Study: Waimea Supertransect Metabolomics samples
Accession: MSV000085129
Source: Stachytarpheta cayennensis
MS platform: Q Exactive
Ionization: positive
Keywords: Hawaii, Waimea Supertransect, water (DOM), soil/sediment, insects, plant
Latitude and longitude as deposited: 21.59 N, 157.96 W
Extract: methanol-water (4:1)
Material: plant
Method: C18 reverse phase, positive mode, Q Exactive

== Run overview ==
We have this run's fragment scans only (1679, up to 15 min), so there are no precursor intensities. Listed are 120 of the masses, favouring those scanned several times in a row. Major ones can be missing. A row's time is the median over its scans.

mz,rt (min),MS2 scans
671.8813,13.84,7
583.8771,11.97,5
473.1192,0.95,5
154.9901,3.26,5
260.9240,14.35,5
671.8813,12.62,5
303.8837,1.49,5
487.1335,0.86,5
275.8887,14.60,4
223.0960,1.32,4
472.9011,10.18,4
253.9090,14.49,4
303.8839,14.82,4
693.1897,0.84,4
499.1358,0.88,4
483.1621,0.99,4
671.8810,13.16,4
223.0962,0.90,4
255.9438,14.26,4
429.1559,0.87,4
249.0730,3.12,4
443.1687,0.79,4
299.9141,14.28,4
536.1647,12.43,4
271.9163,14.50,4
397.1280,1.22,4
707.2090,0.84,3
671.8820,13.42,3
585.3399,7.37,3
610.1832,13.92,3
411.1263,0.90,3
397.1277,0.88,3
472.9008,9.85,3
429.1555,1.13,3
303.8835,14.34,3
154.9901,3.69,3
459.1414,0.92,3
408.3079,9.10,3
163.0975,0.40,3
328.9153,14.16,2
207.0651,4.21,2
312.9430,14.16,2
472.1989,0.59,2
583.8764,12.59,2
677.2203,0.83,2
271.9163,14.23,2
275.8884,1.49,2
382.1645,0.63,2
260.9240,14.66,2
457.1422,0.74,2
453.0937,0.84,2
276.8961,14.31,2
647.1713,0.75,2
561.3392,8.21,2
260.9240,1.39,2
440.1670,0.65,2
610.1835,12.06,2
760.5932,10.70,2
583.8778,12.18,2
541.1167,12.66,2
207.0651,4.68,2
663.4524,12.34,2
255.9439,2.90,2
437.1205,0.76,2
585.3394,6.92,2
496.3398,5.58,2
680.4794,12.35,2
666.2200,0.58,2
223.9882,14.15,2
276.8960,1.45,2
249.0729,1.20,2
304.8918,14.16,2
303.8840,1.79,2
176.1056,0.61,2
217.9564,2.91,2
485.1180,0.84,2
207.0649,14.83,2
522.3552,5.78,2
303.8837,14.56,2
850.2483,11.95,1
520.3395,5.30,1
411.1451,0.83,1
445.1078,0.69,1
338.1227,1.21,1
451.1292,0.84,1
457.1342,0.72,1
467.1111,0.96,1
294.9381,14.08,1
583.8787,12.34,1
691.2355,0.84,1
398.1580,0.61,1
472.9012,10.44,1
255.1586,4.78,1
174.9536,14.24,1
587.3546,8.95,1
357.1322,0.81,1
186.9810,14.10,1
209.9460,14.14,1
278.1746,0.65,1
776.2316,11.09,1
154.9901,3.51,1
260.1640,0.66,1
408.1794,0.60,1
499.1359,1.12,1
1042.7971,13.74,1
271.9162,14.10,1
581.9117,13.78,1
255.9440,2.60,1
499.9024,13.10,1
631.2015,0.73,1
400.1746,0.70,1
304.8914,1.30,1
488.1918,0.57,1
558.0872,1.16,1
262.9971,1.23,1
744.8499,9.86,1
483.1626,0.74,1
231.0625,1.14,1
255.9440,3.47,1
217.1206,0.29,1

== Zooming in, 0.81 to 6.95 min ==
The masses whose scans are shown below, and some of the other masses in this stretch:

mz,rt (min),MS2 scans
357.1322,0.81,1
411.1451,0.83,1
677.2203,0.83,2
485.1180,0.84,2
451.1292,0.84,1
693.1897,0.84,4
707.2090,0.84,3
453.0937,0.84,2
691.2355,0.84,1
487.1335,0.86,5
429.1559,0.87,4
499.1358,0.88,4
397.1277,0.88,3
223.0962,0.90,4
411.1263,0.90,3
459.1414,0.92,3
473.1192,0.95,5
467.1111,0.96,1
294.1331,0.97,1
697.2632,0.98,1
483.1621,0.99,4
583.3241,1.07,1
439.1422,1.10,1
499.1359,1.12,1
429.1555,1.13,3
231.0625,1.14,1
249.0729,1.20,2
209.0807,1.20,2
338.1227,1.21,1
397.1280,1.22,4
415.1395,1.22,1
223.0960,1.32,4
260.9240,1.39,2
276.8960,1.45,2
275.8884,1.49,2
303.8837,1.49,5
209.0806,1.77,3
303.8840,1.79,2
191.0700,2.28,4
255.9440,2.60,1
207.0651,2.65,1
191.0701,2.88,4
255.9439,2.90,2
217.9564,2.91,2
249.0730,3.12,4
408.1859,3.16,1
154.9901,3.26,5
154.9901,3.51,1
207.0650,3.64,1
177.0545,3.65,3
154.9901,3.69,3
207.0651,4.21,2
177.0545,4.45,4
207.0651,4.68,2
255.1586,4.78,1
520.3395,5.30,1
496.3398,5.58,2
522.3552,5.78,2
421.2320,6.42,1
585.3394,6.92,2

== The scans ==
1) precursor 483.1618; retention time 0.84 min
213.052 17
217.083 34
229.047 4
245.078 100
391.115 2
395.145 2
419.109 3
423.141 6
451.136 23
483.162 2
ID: Tentative composition C24H28NaO9+. Estimated probability 0.62.
Peaks: 483.162 C24H28NaO9+ precursor | 451.136 C23H24NaO8+ (CH4O lost) | 423.141 C22H24NaO7+ (C2H4O2 lost) | 245.078 C12H14NaO4+ | 217.083 C11H14NaO3+ | 213.052 C11H10NaO3+
Ranked candidates for C24H28O9 [M+Na]+: 21% COC(=O)C=CC1=CC2C(=O)C(OC)(OC)C1C(C(=O)OC)C2c1ccc(OC)c(OC)c1 | 79% something else

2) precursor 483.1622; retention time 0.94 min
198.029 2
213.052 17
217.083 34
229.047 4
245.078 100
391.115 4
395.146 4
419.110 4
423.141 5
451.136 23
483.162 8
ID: Tentative composition C24H28NaO9+. Estimated probability 0.62.
Peaks: 483.162 C24H28NaO9+ precursor | 451.136 C23H24NaO8+ (CH4O lost) | 423.141 C22H24NaO7+ (C2H4O2 lost) | 395.146 C21H24NaO6+ (C3H4O3 lost) | 245.078 C12H14NaO4+ | 217.083 C11H14NaO3+ | 213.052 C11H10NaO3+
Ranked candidates for C24H28O9 [M+Na]+: 21% COC(=O)C=CC1=CC2C(=O)C(OC)(OC)C1C(C(=O)OC)C2c1ccc(OC)c(OC)c1 | 79% something else

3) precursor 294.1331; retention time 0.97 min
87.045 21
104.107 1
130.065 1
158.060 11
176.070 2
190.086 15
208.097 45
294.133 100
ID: Composition C15H20NO5+; not identified further. Estimated probability 0.98.
Peaks: 294.133 C15H20NO5+ precursor | 208.097 C11H14NO3+ (C4H6O2 lost) | 190.086 C11H12NO2+ | 158.060 C10H8NO+ | 87.045 C4H7O2+

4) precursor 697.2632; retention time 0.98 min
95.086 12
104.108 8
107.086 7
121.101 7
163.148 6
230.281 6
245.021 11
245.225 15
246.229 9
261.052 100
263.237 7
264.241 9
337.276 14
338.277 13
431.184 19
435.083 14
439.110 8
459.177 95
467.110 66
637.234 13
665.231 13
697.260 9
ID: No confident match or formula.

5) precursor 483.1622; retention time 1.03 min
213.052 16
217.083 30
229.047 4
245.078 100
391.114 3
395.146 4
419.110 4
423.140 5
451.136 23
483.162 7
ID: Tentative composition C24H28NaO9+. Estimated probability 0.62.
Peaks: 483.162 C24H28NaO9+ precursor | 451.136 C23H24NaO8+ (CH4O lost) | 395.146 C21H24NaO6+ (C3H4O3 lost) | 245.078 C12H14NaO4+ | 217.083 C11H14NaO3+ | 213.052 C11H10NaO3+
Ranked candidates for C24H28O9 [M+Na]+: 21% COC(=O)C=CC1=CC2C(=O)C(OC)(OC)C1C(C(=O)OC)C2c1ccc(OC)c(OC)c1 | 79% something else

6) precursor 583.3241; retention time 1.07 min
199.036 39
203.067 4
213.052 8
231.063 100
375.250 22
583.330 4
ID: Composition C32H48NaO8+; not identified further. Estimated probability 0.91.
Peaks: 583.330 C32H48NaO8+ precursor | 375.250 C21H36NaO4+ | 231.063 C11H12NaO4+ | 213.052 C11H10NaO3+ | 203.067 C10H12NaO3+ | 199.036 C10H8NaO3+

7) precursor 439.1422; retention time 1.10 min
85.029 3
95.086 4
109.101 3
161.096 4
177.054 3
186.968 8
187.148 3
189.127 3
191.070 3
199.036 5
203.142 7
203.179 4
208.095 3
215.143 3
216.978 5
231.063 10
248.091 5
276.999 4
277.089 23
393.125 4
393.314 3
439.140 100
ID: Precursor loses C6H10O5 to 277.089.

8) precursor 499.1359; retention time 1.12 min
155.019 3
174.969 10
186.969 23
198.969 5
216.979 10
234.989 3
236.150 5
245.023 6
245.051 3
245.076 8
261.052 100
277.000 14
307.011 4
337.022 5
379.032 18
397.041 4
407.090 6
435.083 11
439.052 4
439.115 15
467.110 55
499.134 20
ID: Precursor loses CH4O to 467.110, C2H4O2 to 439.115.

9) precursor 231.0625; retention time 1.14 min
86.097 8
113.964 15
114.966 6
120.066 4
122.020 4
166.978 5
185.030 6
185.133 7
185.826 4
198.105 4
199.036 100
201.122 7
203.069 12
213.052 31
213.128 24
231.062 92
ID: Composition C11H12NaO4+; not identified further. Another ion of the same compound would help confirm this. Estimated probability 0.98.
Peaks: 231.062 C11H12NaO4+ precursor | 213.052 C11H10NaO3+ (H2O lost) | 203.069 C10H12NaO3+ (CO lost) | 199.036 C10H8NaO3+ (CH4O lost)

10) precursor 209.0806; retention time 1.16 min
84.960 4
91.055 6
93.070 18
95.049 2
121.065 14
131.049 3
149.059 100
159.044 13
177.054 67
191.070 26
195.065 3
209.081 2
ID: Composition C11H13O4+; not identified further. Estimated probability 1.00.
Peaks: 209.081 C11H13O4+ precursor | 191.070 C11H11O3+ (H2O lost) | 177.054 C10H9O3+ (CH4O lost) | 159.044 C10H7O2+ | 149.059 C9H9O2+ (C2H4O2 lost) | 121.065 C8H9O+ (C3H4O3 lost) | 93.070 C7H9+ | 91.055 C7H7+

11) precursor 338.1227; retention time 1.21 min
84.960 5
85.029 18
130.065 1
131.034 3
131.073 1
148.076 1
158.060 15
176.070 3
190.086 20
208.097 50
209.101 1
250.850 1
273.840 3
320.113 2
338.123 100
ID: Composition C16H20NO7+; not identified further. Estimated probability 1.00.
Peaks: 338.123 C16H20NO7+ precursor | 208.097 C11H14NO3+ | 190.086 C11H12NO2+ | 176.070 C10H10NO2+ | 158.060 C10H8NO+ | 131.034 C5H7O4+ | 85.029 C4H5O2+

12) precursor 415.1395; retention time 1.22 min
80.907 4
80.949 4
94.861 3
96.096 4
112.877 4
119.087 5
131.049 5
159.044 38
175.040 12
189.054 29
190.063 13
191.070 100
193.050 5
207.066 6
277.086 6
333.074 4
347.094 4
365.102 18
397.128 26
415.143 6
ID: Composition C22H23O8+; not identified further. Estimated probability 1.00.
Peaks: 415.143 C22H23O8+ precursor | 397.128 C22H21O7+ (H2O lost) | 365.102 C21H17O6+ | 277.086 C18H13O3+ | 207.066 C11H11O4+ | 193.050 C10H9O4+ | 191.070 C11H11O3+ | 190.063 C11H10O3+• | 189.054 C11H9O3+ | 175.040 C10H7O3+ | 159.044 C10H7O2+ | 131.049 C9H7O+ | 119.087 C9H11+

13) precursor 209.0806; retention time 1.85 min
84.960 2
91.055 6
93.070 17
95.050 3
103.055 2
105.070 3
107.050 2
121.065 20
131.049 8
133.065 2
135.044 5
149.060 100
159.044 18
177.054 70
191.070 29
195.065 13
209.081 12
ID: Composition C11H13O4+; not identified further. Estimated probability 1.00.
Peaks: 209.081 C11H13O4+ precursor | 195.065 C10H11O4+ (CH2 lost) | 191.070 C11H11O3+ (H2O lost) | 177.054 C10H9O3+ (CH4O lost) | 159.044 C10H7O2+ | 149.060 C9H9O2+ (C2H4O2 lost) | 135.044 C8H7O2+ (C3H6O2 lost) | 131.049 C9H7O+ (C2H6O3 lost) | 121.065 C8H9O+ (C3H4O3 lost) | 93.070 C7H9+ | 91.055 C7H7+

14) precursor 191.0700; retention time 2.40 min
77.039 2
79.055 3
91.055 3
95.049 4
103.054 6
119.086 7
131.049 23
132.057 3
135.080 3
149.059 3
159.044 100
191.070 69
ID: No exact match. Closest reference: Sinapyl alcohol, COc1cc(C=CCO)cc(OC)c1O ([M+H-H2O]+ 193.0859), shifted by -2.0157 (-H2). That gives C11H11O3+. Treat the relationship as a lead only.
Peaks: 191.070 C11H11O3+ precursor | 159.044 C10H7O2+ (CH4O lost) | 149.059 C9H9O2+ (C2H2O lost) | 135.080 C9H11O+ (C2O2 lost) | 131.049 C9H7O+ (C2H4O2 lost) | 119.086 C9H11+ (C2O3 lost) | 103.054 C8H7+ (C3H4O3 lost) | 95.049 C6H7O+ (C5H4O2 lost) | 91.055 C7H7+ | 79.055 C6H7+ | 77.039 C6H5+

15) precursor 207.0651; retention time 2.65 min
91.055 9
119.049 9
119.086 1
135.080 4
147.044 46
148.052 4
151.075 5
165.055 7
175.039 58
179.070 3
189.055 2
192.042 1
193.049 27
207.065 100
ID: Composition C11H11O4+; not identified further. Estimated probability 1.00.
Peaks: 207.065 C11H11O4+ precursor | 193.049 C10H9O4+ (CH2 lost) | 179.070 C10H11O3+ (CO lost) | 175.039 C10H7O3+ (CH4O lost) | 165.055 C9H9O3+ (C2H2O lost) | 151.075 C9H11O2+ (C2O2 lost) | 147.044 C9H7O2+ (C2H4O2 lost) | 135.080 C9H11O+ (C2O3 lost) | 119.049 C8H7O+ (C3H4O3 lost) | 91.055 C7H7+

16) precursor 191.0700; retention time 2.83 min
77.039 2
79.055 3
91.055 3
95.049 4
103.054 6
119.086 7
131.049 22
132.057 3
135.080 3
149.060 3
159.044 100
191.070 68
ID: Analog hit: Sinapyl alcohol | COc1cc(C=CCO)cc(OC)c1O | [M+H-H2O]+ | delta -2.0157 | -H2. Ion formula C11H11O3+. The link is tentative.
Peaks: 191.070 C11H11O3+ precursor | 159.044 C10H7O2+ (CH4O lost) | 149.060 C9H9O2+ (C2H2O lost) | 135.080 C9H11O+ (C2O2 lost) | 131.049 C9H7O+ (C2H4O2 lost) | 119.086 C9H11+ (C2O3 lost) | 103.054 C8H7+ (C3H4O3 lost) | 95.049 C6H7O+ (C5H4O2 lost) | 91.055 C7H7+ | 79.055 C6H7+ | 77.039 C6H5+

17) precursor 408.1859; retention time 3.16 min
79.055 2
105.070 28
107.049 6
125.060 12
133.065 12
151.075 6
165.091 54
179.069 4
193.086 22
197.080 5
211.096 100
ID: Ion C17H30NO10+, likely [M+NH4]+ of C17H26O10; structure open. Estimated probability 1.00. Likely class: Prenol lipids.
Peaks: 211.096 C11H15O4+ | 197.080 C10H13O4+ | 193.086 C11H13O3+ | 165.091 C10H13O2+ | 151.075 C9H11O2+ | 133.065 C9H9O+ | 125.060 C7H9O2+ | 107.049 C7H7O+ | 105.070 C8H9+
Ranked candidates for C17H26O10 [M+NH4]+: 13% Mussaenoside, COC(=O)C1=COC(OC2OC(CO)C(O)C(O)C2O)C2C1CCC2(C)O | 9% COC(=O)C1COC(OC2OC(CO)C(O)C(O)C2O)C2C(CO)=CCC12 | 78% something else

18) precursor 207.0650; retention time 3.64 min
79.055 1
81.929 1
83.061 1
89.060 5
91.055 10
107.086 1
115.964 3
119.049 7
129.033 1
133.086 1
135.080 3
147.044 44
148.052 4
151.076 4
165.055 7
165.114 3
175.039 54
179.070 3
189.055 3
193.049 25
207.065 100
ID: Composition C11H11O4+; not identified further. Estimated probability 1.00.
Peaks: 207.065 C11H11O4+ precursor | 193.049 C10H9O4+ (CH2 lost) | 189.055 C11H9O3+ (H2O lost) | 179.070 C10H11O3+ (CO lost) | 175.039 C10H7O3+ (CH4O lost) | 165.055 C9H9O3+ (C2H2O lost) | 151.076 C9H11O2+ (C2O2 lost) | 147.044 C9H7O2+ (C2H4O2 lost) | 135.080 C9H11O+ (C2O3 lost) | 119.049 C8H7O+ (C3H4O3 lost) | 91.055 C7H7+

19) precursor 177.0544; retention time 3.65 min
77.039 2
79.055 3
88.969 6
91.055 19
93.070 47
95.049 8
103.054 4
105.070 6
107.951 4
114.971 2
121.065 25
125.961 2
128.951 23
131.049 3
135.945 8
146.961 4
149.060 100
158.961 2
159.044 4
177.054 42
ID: Composition C10H9O3+; not identified further. Estimated probability 1.00. Likely class: Benzofurans.
Peaks: 177.054 C10H9O3+ precursor | 159.044 C10H7O2+ (H2O lost) | 149.060 C9H9O2+ (CO lost) | 121.065 C8H9O+ (C2O2 lost) | 105.070 C8H9+ (C2O3 lost) | 95.049 C6H7O+ (C4H2O2 lost) | 93.070 C7H9+ (C3O3 lost) | 91.055 C7H7+ (C3H2O3 lost)

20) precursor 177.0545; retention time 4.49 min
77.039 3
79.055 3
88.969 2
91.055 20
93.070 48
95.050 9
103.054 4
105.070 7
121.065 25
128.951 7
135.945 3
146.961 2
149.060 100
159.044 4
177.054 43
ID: Composition C10H9O3+; not identified further. Estimated probability 1.00. Likely class: Benzofurans.
Peaks: 177.054 C10H9O3+ precursor | 149.060 C9H9O2+ (CO lost) | 121.065 C8H9O+ (C2O2 lost) | 105.070 C8H9+ (C2O3 lost) | 103.054 C8H7+ (C2H2O3 lost) | 95.050 C6H7O+ (C4H2O2 lost) | 93.070 C7H9+ (C3O3 lost) | 91.055 C7H7+ (C3H2O3 lost)

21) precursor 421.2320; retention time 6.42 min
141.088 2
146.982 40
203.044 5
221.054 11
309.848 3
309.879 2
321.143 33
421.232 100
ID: Ion C18H39NaO7P+, likely [M+Na]+ of C18H39O7P; structure open. Estimated probability 1.00. Likely class: Organic phosphoric acids and derivatives.
Peaks: 421.232 C18H39NaO7P+ precursor | 321.143 C12H27NaO6P+ | 221.054 C6H15NaO5P+ | 203.044 C6H13NaO4P+ | 146.982 C2H5NaO4P+ | 141.088 C6H14NaO2+
Ranked candidates for C18H39O7P [M+Na]+: 17% Tri(butoxyethyl)phosphate, CCCCOCCOP(=O)(OCCOCCCC)OCCOCCCC | 83% something else

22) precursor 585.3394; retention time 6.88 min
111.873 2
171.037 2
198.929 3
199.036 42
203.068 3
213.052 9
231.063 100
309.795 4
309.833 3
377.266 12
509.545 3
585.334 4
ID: Tentative composition C32H50NaO8+. Estimated probability 0.64.
Peaks: 585.334 C32H50NaO8+ precursor | 377.266 C21H38NaO4+ | 231.063 C11H12NaO4+ | 213.052 C11H10NaO3+ | 199.036 C10H8NaO3+

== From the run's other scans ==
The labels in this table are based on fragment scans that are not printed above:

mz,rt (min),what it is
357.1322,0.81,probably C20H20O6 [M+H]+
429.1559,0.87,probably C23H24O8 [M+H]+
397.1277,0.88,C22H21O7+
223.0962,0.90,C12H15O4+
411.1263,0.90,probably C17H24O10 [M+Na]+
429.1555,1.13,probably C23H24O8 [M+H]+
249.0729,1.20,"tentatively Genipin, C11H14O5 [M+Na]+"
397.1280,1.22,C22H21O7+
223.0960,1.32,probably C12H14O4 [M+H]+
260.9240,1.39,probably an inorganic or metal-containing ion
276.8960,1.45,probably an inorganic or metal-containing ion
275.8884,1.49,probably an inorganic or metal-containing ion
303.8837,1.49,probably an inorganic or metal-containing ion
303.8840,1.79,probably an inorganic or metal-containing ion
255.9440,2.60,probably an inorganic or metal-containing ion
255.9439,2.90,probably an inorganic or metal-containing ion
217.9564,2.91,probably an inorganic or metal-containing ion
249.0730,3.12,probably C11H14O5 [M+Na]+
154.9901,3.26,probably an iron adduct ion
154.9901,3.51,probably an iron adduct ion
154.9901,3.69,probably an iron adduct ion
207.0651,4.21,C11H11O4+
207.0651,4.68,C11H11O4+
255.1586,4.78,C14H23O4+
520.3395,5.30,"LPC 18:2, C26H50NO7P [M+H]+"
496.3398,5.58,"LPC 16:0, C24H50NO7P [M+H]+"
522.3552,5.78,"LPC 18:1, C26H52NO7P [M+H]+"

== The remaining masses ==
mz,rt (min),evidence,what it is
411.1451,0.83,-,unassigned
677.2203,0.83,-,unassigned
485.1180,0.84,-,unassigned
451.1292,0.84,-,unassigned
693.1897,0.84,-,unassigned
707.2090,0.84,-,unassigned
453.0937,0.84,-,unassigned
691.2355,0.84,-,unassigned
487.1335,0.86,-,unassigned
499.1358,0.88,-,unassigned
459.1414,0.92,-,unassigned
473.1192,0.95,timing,probably [M+2Na-H]+ of the molecule that gives 429.1559 (C23H24O8)
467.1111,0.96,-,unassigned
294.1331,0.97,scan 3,C15H20NO5+
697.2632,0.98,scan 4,unassigned
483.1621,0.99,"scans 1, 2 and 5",tentatively C24H28NaO9+
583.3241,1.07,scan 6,C32H48NaO8+
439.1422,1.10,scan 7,unassigned
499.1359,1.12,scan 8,unassigned
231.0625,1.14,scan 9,probably C11H12NaO4+
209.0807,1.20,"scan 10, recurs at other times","C11H13O4+ (perhaps background, or a peak's tail)"
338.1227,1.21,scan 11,C16H20NO7+
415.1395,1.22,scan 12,C22H23O8+
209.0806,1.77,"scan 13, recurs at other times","C11H13O4+ (perhaps background, or a peak's tail)"
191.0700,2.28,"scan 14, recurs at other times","C11H11O3+ (perhaps background, or a peak's tail)"
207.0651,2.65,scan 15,C11H11O4+
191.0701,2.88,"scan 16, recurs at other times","C11H11O3+ (perhaps background, or a peak's tail)"
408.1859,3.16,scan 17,probably C17H26O10 [M+NH4]+
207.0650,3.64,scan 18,C11H11O4+
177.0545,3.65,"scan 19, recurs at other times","C10H9O3+ (perhaps background, or a peak's tail)"
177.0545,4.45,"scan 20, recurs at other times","C10H9O3+ (perhaps background, or a peak's tail)"
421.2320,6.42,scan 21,probably C18H39O7P [M+Na]+
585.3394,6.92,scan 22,tentatively C32H50NaO8+

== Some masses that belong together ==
- At 0.87 min, 2 masses probably come from one molecule, C23H24O8: 429.1559 [M+H]+ and 473.1192 [M+2Na-H]+.